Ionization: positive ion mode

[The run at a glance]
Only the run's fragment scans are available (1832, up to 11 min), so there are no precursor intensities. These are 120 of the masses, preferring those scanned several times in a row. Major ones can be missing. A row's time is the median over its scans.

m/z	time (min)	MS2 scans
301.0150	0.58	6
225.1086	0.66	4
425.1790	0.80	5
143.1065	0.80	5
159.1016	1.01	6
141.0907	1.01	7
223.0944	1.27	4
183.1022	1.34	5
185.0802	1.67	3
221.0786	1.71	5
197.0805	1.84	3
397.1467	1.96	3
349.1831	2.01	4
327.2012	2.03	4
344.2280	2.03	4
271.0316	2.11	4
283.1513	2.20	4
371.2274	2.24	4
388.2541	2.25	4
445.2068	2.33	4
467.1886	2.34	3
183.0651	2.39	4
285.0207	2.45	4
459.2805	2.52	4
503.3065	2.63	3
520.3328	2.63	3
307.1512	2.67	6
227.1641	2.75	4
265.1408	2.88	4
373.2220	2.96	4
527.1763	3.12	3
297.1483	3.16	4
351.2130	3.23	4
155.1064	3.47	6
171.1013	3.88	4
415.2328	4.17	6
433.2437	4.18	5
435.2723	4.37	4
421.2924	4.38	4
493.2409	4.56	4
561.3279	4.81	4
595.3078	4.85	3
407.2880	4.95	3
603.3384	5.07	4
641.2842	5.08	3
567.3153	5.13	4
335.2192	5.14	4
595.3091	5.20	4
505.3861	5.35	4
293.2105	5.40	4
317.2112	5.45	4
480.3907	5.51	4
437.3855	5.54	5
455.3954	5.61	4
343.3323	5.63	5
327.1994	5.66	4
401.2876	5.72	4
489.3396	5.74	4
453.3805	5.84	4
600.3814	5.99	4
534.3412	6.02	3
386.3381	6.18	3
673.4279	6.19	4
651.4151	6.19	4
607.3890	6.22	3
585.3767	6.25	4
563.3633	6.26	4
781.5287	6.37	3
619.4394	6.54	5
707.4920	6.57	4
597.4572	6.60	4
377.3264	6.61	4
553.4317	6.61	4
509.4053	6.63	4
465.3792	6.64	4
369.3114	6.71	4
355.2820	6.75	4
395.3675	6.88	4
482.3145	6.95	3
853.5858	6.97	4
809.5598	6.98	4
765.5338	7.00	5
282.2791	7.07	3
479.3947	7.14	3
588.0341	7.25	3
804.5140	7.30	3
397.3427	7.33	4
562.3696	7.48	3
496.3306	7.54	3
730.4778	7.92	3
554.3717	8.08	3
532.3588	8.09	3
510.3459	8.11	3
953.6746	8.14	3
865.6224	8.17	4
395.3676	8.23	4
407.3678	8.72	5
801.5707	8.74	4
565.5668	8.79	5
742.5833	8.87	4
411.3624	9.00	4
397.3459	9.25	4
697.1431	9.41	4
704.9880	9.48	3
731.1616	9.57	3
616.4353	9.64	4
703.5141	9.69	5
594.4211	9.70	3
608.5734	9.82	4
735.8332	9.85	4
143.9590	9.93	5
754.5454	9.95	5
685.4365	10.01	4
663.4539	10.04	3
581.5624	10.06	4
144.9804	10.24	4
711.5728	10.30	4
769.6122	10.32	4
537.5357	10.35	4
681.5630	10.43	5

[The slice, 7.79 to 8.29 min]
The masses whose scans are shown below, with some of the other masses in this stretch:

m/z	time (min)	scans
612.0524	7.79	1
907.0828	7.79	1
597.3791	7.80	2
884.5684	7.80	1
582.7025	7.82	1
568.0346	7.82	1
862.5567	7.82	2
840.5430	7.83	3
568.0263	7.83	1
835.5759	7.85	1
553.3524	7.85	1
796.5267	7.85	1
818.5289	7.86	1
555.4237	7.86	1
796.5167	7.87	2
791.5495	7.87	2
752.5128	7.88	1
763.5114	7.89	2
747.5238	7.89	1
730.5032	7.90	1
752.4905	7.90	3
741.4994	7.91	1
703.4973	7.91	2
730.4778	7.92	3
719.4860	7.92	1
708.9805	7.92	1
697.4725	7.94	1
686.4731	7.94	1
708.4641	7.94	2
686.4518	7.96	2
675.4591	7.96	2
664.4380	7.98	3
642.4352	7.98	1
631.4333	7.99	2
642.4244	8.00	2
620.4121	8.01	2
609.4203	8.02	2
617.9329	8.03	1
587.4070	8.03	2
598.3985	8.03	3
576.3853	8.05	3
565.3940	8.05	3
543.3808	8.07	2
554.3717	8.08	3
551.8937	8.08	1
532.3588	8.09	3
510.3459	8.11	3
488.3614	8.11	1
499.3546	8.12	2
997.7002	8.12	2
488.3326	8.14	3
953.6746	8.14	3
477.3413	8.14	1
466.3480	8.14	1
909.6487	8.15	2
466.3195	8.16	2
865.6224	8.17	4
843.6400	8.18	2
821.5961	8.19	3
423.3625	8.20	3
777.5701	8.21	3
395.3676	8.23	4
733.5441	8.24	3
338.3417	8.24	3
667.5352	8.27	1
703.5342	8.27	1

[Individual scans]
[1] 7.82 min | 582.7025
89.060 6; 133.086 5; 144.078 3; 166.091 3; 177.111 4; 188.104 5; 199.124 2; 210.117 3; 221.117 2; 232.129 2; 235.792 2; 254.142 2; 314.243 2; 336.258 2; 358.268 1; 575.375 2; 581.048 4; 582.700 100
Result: Small ions: 133.086 C6H13O3+, 89.060 C4H9O2+. Often a marker: 133.086 (polyethylene glycol unit), 89.060 (polyethylene glycol unit); isomers are possible. No formula scored well. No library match.

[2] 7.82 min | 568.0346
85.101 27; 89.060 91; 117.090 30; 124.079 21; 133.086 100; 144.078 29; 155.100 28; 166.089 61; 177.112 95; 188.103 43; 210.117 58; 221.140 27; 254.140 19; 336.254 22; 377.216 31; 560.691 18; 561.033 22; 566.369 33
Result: Small ions: 133.086 C6H13O3+, 89.060 C4H9O2+, 85.101 C6H13+. Often a marker: 133.086 (polyethylene glycol unit), 89.060 (polyethylene glycol unit); isomers are possible. No formula scored well. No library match.

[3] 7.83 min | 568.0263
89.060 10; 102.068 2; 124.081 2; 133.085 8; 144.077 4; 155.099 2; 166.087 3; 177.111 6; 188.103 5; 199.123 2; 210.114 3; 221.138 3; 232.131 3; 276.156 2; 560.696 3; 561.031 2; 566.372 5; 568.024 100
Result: Small ions: 89.060 C4H9O2+. Often a marker: 89.060 (polyethylene glycol unit); isomers are possible. No formula scored well. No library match.

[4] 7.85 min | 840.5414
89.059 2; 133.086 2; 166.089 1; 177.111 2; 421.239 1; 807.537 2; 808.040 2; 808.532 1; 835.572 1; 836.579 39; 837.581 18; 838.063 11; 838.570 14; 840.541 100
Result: Small ions: 133.086 C6H13O3+, 89.059 C4H9O2+. No formula scored well. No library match.

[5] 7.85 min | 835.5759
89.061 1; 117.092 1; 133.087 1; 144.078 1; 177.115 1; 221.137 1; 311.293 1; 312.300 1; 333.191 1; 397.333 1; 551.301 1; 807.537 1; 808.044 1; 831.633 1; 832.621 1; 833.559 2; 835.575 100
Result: Tentative composition C42H84NaO14+. This ion alone may not settle the call.

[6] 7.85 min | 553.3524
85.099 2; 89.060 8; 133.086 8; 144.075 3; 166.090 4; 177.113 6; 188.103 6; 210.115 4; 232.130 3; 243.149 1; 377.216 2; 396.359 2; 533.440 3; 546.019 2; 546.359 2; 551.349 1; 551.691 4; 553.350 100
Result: Tentative composition C32H50NaO6+. A better scan would help confirm this.

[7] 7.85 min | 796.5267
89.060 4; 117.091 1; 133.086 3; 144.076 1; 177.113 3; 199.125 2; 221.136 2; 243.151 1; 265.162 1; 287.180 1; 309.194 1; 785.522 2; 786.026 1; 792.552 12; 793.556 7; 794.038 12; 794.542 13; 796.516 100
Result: Small ions: 144.076 C5H10N3O2+, 133.086 C6H13O3+, 117.091 C6H13O2+, 89.060 C4H9O2+. Often a marker: 133.086 (polyethylene glycol unit), 89.060 (polyethylene glycol unit); isomers are possible. No formula scored well. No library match.

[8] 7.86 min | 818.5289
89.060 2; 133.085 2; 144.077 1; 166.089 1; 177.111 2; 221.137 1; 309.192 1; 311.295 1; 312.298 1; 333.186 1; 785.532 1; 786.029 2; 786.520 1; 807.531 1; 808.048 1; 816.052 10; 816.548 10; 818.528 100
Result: Small ions: 144.077 C5H10N3O2+, 89.060 C4H9O2+. Often a marker: 89.060 (polyethylene glycol unit); isomers are possible. No formula scored well. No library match.

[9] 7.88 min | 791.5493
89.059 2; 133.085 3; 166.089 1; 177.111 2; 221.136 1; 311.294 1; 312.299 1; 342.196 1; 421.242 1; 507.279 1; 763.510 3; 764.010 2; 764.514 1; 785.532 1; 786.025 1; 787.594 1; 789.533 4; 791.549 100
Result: Tentative composition C40H80NaO13+. This ion alone may not settle the call.

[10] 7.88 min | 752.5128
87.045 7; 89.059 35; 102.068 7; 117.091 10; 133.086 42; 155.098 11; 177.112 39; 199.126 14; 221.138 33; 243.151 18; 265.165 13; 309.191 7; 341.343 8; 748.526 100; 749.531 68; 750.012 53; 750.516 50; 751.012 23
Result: Small ions: 133.086 C6H13O3+, 117.091 C6H13O2+, 89.059 C4H9O2+, 87.045 C4H7O2+. Often a marker: 133.086 (polyethylene glycol unit), 89.059 (polyethylene glycol unit); isomers are possible. No formula scored well. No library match.

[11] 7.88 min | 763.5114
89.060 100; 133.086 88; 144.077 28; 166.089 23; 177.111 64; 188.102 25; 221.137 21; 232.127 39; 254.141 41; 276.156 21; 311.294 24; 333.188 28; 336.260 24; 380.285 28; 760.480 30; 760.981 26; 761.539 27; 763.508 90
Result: Small ions: 144.077 C5H10N3O2+, 133.086 C6H13O3+, 89.060 C4H9O2+. Often a marker: 133.086 (polyethylene glycol unit), 89.060 (polyethylene glycol unit); isomers are possible. No formula scored well. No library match.

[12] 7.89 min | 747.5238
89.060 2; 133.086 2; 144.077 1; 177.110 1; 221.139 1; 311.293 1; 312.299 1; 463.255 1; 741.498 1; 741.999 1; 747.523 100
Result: Tentative composition C38H76NaO12+. A better scan would help confirm this.

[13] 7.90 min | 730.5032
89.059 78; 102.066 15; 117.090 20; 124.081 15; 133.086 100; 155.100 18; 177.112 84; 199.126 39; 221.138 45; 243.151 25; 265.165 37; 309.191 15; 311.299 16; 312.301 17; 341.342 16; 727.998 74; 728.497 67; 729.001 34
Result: Small ions: 133.086 C6H13O3+, 102.066 C3H8N3O+, 89.059 C4H9O2+. Often a marker: 133.086 (polyethylene glycol unit), 89.059 (polyethylene glycol unit); isomers are possible. No formula scored well. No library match.

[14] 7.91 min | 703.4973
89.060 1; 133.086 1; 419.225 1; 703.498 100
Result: Ion C36H72NaO11+, likely [M+Na]+ of C36H72O11; structure open. (p = 0.80). Likely class: Fatty Acyls. A better scan would help confirm this.
Structure candidates for C36H72O11 [M+Na]+, most likely first: CCCCCCCCCCCCCCCCCC(=O)OCCOCCOCCOCCOCCOCCOCCOCCOCCO 0.35; something else 0.65

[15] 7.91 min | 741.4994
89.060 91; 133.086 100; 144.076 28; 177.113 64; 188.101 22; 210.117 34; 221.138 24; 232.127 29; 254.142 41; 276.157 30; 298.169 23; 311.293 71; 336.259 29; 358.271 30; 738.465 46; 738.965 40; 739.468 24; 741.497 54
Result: Small ions: 144.076 C5H10N3O2+, 133.086 C6H13O3+, 89.060 C4H9O2+. Often a marker: 133.086 (polyethylene glycol unit), 89.060 (polyethylene glycol unit); isomers are possible. No formula scored well. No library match.

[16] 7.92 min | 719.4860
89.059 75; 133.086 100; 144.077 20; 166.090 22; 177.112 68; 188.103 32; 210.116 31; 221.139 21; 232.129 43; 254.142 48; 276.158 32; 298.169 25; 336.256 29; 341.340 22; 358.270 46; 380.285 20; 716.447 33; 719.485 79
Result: Small ions: 144.077 C5H10N3O2+, 133.086 C6H13O3+, 89.059 C4H9O2+. Often a marker: 133.086 (polyethylene glycol unit), 89.059 (polyethylene glycol unit); isomers are possible. No formula scored well. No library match.

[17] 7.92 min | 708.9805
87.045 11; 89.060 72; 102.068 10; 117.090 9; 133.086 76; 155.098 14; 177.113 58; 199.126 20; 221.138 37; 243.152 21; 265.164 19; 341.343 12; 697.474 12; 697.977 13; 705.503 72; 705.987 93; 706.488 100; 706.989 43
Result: Small ions: 133.086 C6H13O3+, 89.060 C4H9O2+. Often a marker: 133.086 (polyethylene glycol unit), 89.060 (polyethylene glycol unit); isomers are possible. No formula scored well. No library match.

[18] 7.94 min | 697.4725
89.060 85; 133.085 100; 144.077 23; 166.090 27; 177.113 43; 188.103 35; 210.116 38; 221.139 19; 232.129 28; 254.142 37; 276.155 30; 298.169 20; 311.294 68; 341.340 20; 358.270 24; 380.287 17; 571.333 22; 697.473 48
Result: Small ions: 144.077 C5H10N3O2+, 89.060 C4H9O2+. Often a marker: 89.060 (polyethylene glycol unit); isomers are possible. No formula scored well. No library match.

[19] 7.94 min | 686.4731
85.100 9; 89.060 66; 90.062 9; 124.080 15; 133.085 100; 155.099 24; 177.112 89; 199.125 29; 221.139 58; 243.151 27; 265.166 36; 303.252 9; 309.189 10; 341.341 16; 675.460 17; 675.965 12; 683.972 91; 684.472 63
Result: Small ions: 89.060 C4H9O2+. Often a marker: 89.060 (polyethylene glycol unit); isomers are possible. No formula scored well. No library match.

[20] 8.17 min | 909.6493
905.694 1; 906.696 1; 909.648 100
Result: Tentative composition C46H94NaO15+. This ion alone may not settle the call.

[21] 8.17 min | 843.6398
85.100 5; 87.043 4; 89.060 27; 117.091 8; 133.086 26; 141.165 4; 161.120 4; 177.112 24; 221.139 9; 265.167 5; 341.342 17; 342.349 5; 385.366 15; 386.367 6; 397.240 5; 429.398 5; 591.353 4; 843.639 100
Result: Ion C44H91O14+, likely [M+H]+ of C44H90O14; structure open. (p = 0.76).
Structure candidates for C44H90O14 [M+H]+, most likely first: CCCCCCCCCCCCCCCCCCOCCOCCOCCOCCOCCOCCOCCOCCOCCOCCOCCOCCOCCO 0.24; something else 0.76

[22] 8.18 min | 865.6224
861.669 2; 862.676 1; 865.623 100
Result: Elutes with scan 21, and together they fit one molecule, C44H90O14, as [M+H]+ there and [M+Na]+ here. That would make the ion C44H90NaO14+.

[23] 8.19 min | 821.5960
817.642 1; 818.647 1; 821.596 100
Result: Tentative composition C42H86NaO13+. This ion alone may not settle the call.

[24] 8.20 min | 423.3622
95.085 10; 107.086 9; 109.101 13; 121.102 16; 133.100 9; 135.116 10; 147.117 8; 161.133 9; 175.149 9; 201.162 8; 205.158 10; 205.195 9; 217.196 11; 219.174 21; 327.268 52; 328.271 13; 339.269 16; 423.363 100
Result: Ion C30H47O+, likely [M+H]+ of C30H46O; structure open. (p = 0.84)

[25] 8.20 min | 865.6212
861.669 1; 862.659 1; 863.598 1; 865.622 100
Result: Appears at about the same time as scan 21, and together they fit one molecule, C44H90O14, as [M+H]+ there and [M+Na]+ here. The ion is then C44H90NaO14+.

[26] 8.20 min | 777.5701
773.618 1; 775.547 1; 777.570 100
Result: Tentative composition C40H82NaO12+. This ion alone may not settle the call.

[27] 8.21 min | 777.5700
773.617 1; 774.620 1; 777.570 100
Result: The ion is C40H82NaO12+. This ion alone may not settle the call.

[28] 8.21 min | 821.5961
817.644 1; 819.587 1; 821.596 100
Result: Tentative composition C42H86NaO13+. This ion alone may not settle the call.

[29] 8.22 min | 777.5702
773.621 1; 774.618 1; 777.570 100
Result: Tentative composition C40H82NaO12+. This ion alone may not settle the call.

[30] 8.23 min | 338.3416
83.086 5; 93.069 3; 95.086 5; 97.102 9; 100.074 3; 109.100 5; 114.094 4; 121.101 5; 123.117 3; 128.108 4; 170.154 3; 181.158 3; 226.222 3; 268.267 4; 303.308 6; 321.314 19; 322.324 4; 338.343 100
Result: Ion C22H44NO+, likely [M+H]+ of C22H43NO; structure open. (p = 0.96) Likely class: Fatty Acyls.

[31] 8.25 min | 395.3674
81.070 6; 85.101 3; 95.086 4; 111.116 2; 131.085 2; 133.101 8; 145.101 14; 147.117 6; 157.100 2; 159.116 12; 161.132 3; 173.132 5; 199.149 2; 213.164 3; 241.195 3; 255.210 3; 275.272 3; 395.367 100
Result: Tentative composition C29H47+. (p = 0.88). Likely class: Steroids and steroid derivatives.
Structure candidates, most likely first: Ikshusterol, CCC(CCC(C)C1CCC2C3C(O)C=C4CC(O)CCC4(C)C3CCC12C)C(C)C as [M+H-2H2O]+ 0.19; Stigmast-4-ene-3,6-diol, CCC(CCC(C)C1CCC2C3CC(O)C4=CC(O)CCC4(C)C3CCC12C)C(C)C as [M+H-2H2O]+ 0.04; CCC(CCC(C)C1CCC2C3C=CC4=CC=CCC4(C)C3CCC12C)C(C)C as [M+H]+ 0.04; something else 0.73

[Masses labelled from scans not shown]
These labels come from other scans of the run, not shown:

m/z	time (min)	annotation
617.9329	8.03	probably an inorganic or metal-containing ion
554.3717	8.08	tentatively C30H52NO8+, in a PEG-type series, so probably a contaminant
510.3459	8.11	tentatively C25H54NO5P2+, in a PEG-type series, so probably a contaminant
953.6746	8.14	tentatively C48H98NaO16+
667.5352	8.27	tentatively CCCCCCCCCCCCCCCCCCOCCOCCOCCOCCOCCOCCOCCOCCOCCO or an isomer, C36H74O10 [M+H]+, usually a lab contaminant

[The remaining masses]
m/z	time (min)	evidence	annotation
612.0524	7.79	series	probably a PEG-type polymer or detergent, one of a series 44.026 Da apart in neutral mass
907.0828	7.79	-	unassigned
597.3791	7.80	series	probably a PEG-type polymer or detergent, one of a series 44.026 Da apart in neutral mass
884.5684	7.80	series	probably a PEG-type polymer or detergent, one of a series 44.026 Da apart in neutral mass
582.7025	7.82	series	probably a PEG-type polymer or detergent, one of a series 44.026 Da apart in neutral mass
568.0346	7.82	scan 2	unassigned
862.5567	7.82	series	probably a PEG-type polymer or detergent, one of a series 44.026 Da apart in neutral mass
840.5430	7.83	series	probably a PEG-type polymer or detergent, one of a series 44.026 Da apart in neutral mass
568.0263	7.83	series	probably a PEG-type polymer or detergent, one of a series 44.026 Da apart in neutral mass
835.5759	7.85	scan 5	tentatively C42H84NaO14+
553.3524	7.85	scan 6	tentatively C32H50NaO6+, in a PEG-type series, so probably a contaminant
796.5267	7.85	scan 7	unassigned
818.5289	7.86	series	probably a PEG-type polymer or detergent, one of a series 44.026 Da apart in neutral mass
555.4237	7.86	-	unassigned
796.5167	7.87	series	probably a PEG-type polymer or detergent, one of a series 44.026 Da apart in neutral mass
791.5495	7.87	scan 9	tentatively C40H80NaO13+
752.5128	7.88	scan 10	unassigned
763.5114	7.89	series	probably a PEG-type polymer or detergent, one of a series 44.026 Da apart in neutral mass
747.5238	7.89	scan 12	tentatively C38H76NaO12+
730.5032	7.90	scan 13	unassigned
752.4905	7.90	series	probably a PEG-type polymer or detergent, one of a series 44.026 Da apart in neutral mass
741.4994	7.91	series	probably a PEG-type polymer or detergent, one of a series 44.026 Da apart in neutral mass
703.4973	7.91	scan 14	probably C36H72O11 [M+Na]+
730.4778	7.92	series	probably a PEG-type polymer or detergent, one of a series 44.026 Da apart in neutral mass
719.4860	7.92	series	probably a PEG-type polymer or detergent, one of a series 44.026 Da apart in neutral mass
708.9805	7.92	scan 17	unassigned
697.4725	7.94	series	probably a PEG-type polymer or detergent, one of a series 44.026 Da apart in neutral mass
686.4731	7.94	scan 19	unassigned
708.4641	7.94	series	probably a PEG-type polymer or detergent, one of a series 44.026 Da apart in neutral mass
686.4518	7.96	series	probably a PEG-type polymer or detergent, one of a series 44.026 Da apart in neutral mass
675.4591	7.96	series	probably a PEG-type polymer or detergent, one of a series 44.026 Da apart in neutral mass
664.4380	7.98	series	probably a PEG-type polymer or detergent, one of a series 44.026 Da apart in neutral mass
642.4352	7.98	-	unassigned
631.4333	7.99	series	probably a PEG-type polymer or detergent, one of a series 44.026 Da apart in neutral mass
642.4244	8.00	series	probably a PEG-type polymer or detergent, one of a series 44.026 Da apart in neutral mass
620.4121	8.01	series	probably a PEG-type polymer or detergent, one of a series 44.026 Da apart in neutral mass
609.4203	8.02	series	probably a PEG-type polymer or detergent, one of a series 44.026 Da apart in neutral mass
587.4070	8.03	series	probably a PEG-type polymer or detergent, one of a series 44.026 Da apart in neutral mass
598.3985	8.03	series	probably a PEG-type polymer or detergent, one of a series 44.026 Da apart in neutral mass
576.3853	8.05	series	probably a PEG-type polymer or detergent, one of a series 44.026 Da apart in neutral mass
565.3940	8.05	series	probably a PEG-type polymer or detergent, one of a series 44.026 Da apart in neutral mass
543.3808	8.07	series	probably a PEG-type polymer or detergent, one of a series 44.026 Da apart in neutral mass
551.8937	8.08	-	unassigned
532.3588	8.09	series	probably a PEG-type polymer or detergent, one of a series 44.026 Da apart in neutral mass
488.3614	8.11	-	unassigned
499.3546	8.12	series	probably a PEG-type polymer or detergent, one of a series 44.026 Da apart in neutral mass
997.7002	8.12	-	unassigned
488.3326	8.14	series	probably a PEG-type polymer or detergent, one of a series 44.026 Da apart in neutral mass
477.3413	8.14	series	probably a PEG-type polymer or detergent, one of a series 44.026 Da apart in neutral mass
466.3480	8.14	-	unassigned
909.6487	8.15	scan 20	tentatively C46H94NaO15+
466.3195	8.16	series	probably a PEG-type polymer or detergent, one of a series 44.026 Da apart in neutral mass
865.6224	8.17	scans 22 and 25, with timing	probably [M+Na]+ of the molecule that gives 843.6400 (C44H90O14)
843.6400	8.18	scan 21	probably C44H90O14 [M+H]+
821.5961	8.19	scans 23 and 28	tentatively C42H86NaO13+
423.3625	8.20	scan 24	probably C30H46O [M+H]+
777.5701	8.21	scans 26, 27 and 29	tentatively C40H82NaO12+
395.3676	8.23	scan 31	tentatively C29H47+
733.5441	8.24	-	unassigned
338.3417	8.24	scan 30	probably C22H43NO [M+H]+
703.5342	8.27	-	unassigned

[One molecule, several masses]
- At 8.18 min, 2 masses probably come from one molecule, C44H90O14: 843.6400 [M+H]+ and 865.6224 [M+Na]+.